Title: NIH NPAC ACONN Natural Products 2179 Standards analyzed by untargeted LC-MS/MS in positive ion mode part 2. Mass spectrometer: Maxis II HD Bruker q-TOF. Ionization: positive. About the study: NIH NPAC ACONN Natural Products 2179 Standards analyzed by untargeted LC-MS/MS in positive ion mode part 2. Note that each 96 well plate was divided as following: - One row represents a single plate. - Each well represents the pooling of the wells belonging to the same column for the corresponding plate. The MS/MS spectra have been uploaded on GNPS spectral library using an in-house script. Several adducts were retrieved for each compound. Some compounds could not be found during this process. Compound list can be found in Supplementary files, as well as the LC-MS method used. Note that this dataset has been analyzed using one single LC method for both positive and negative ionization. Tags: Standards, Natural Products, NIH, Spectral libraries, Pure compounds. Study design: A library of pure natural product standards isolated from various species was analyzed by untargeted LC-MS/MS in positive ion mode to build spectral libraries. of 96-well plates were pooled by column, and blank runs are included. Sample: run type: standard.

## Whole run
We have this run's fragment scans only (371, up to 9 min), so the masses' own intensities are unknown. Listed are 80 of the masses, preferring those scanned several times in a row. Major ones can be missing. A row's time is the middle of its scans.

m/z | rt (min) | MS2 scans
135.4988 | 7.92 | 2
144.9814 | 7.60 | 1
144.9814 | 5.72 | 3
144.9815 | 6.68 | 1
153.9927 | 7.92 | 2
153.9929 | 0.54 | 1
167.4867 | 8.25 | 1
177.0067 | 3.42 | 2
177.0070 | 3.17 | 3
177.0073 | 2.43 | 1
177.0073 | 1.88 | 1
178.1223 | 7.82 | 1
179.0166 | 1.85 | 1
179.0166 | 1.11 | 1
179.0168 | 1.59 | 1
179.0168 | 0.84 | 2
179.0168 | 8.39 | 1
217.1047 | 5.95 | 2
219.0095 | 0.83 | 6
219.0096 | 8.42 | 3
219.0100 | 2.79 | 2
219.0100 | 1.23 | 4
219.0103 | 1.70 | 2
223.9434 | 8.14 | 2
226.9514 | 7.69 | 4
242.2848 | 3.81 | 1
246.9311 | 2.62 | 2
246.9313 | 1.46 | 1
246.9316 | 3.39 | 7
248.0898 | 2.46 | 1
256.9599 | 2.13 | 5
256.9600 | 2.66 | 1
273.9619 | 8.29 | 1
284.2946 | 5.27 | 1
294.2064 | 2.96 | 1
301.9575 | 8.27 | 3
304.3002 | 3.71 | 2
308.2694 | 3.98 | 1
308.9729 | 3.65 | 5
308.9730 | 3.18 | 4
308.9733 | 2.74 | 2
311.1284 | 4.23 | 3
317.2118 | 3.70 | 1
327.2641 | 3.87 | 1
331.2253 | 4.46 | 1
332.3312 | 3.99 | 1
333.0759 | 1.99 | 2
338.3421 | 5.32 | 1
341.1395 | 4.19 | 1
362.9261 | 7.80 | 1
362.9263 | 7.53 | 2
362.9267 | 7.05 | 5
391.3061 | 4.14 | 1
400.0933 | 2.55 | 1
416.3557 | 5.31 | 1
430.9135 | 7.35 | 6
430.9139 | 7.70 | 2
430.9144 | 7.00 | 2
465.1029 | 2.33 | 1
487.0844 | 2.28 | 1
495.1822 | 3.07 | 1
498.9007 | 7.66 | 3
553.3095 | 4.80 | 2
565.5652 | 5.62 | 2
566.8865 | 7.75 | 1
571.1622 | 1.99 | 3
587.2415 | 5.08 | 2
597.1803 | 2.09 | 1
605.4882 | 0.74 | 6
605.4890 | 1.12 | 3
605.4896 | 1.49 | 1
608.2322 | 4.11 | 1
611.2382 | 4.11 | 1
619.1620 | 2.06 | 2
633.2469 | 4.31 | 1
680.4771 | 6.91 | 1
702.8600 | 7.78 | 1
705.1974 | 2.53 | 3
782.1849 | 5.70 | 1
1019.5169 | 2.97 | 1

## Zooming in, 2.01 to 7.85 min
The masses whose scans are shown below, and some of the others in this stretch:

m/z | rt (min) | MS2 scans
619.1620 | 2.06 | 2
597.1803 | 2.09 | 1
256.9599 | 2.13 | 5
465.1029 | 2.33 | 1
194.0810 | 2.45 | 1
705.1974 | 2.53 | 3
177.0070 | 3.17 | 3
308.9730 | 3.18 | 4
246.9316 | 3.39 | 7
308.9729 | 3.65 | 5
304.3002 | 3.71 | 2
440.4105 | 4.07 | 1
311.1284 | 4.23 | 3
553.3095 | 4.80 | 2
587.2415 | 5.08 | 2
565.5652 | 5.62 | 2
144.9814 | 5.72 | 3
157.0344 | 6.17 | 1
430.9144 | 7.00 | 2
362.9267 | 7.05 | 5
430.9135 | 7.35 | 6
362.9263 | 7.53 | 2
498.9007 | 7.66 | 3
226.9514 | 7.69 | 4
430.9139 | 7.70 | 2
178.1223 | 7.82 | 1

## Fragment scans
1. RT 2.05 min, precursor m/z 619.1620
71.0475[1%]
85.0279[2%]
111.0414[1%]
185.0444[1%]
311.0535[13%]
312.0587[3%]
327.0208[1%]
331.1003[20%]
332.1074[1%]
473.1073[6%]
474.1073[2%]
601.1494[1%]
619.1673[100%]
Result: [M+Na]+ of C27H32O15: CC1OC(OCC2OC(Oc3cc(O)cc4c3C(=O)C(O)(Cc3ccc(O)cc3)O4)C(O)C(O)C2O)C(O)C(O)C1O, or an isomer much like it.

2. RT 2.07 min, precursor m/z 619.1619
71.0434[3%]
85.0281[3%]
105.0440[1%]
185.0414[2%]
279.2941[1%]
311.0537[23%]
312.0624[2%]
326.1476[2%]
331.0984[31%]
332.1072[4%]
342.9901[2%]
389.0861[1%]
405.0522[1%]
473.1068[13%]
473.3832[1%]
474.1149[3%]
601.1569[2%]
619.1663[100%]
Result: [M+Na]+ of C27H32O15: CC1OC(OCC2OC(Oc3cc(O)cc4c3C(=O)C(O)(Cc3ccc(O)cc3)O4)C(O)C(O)C2O)C(O)C(O)C1O, or an isomer much like it.

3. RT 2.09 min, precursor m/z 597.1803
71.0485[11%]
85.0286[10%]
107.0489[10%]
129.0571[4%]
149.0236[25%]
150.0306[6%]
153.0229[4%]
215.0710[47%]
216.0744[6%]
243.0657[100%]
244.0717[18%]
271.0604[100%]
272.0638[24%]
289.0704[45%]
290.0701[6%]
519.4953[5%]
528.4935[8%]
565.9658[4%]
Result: Elutes with scan 1, and together they fit one molecule, C27H32O15, as [M+Na]+ there and [M+H]+ here. That would make the ion C27H33O15+.

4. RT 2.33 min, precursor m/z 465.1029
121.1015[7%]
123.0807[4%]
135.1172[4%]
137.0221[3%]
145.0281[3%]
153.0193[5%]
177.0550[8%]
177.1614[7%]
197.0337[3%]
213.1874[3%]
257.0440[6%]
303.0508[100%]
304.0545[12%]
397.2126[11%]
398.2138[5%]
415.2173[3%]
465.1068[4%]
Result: The ion is C21H21O12+. Likely class: Flavonoids.

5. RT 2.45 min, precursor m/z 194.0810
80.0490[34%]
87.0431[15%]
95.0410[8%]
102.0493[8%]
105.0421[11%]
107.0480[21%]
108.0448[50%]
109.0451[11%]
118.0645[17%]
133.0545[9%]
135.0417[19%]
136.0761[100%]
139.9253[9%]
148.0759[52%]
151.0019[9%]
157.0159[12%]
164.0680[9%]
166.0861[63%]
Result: The ion is C10H12NO3+.

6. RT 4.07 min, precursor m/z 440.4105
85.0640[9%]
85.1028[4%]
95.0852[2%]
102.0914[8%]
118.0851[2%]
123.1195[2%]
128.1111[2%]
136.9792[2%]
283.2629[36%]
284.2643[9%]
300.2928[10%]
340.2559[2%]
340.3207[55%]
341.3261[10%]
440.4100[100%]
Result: Ion C27H54NO3+, likely [M+H]+ of C27H53NO3; structure open.
Structure candidates for C27H53NO3 [M+H]+, most likely first:
- CCCCCCCCCCCCCCCC(=O)OCCN1C(C)(C)CC(O)CC1(C)C (in silico): 20%
- other: 80%

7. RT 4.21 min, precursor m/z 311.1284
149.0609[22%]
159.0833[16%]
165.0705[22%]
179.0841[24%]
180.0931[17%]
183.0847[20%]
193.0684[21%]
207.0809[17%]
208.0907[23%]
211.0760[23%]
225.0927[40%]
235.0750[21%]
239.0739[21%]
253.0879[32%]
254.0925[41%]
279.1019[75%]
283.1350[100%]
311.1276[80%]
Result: The ion is C19H19O4+.

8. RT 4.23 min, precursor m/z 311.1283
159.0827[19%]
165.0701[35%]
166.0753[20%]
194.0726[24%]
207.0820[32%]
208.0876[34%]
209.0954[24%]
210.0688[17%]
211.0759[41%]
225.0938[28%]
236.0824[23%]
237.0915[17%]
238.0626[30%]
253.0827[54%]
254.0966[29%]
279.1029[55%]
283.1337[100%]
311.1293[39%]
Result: The ion is C19H19O4+.

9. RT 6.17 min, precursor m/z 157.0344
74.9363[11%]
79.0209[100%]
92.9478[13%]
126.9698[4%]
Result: The ion is C4H13O2S2+.

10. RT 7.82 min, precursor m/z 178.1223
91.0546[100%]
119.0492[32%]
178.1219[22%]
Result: The ion is C11H16NO+.
Structure candidates for C11H16NO [M]+, most likely first:
- (2-formylphenyl)methyl-trimethylazanium, C[N+](C)(C)Cc1ccccc1C=O: 21%
- (4-formylphenyl)methyl-trimethylazanium, C[N+](C)(C)Cc1ccc(C=O)cc1: 21%
- trimethyl-(2-oxo-1-phenylethyl)azanium, C[N+](C)(C)C(C=O)c1ccccc1: 5%
- trimethyl(phenacyl)azanium, C[N+](C)(C)CC(=O)c1ccccc1: 5%
- other: 48%

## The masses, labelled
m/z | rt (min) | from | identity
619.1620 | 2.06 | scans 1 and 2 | CC1OC(OCC2OC(Oc3cc(O)cc4c3C(=O)C(O)(Cc3ccc(O)cc3)O4)C(O)C(O)C2O)C(O)C(O)C1O or an isomer, C27H32O15 [M+Na]+
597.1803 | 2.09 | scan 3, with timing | probably [M+H]+ of the molecule that gives 619.1620 (C27H32O15)
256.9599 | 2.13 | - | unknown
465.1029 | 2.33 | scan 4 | C21H21O12+
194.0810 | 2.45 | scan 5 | C10H12NO3+
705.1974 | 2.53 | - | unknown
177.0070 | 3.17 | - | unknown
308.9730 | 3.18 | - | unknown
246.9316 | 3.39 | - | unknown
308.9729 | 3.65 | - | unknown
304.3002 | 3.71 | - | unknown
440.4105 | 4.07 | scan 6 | probably C27H53NO3 [M+H]+
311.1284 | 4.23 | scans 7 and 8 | C19H19O4+
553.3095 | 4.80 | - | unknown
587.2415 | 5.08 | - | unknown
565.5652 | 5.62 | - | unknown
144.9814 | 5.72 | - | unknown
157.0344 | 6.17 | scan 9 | C4H13O2S2+
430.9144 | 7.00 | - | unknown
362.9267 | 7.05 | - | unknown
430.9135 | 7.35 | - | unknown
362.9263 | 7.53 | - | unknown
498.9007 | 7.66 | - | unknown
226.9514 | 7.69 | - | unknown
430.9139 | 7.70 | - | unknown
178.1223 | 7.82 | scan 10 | C11H16NO+

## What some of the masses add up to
- At 2.06 min, 2 masses probably come from one molecule, CC1OC(OCC2OC(Oc3cc(O)cc4c3C(=O)C(O)(Cc3ccc(O)cc3)O4)C(O)C(O)C2O)C(O)C(O)C1O or an isomer (C27H32O15): 619.1620 [M+Na]+ and 597.1803 [M+H]+.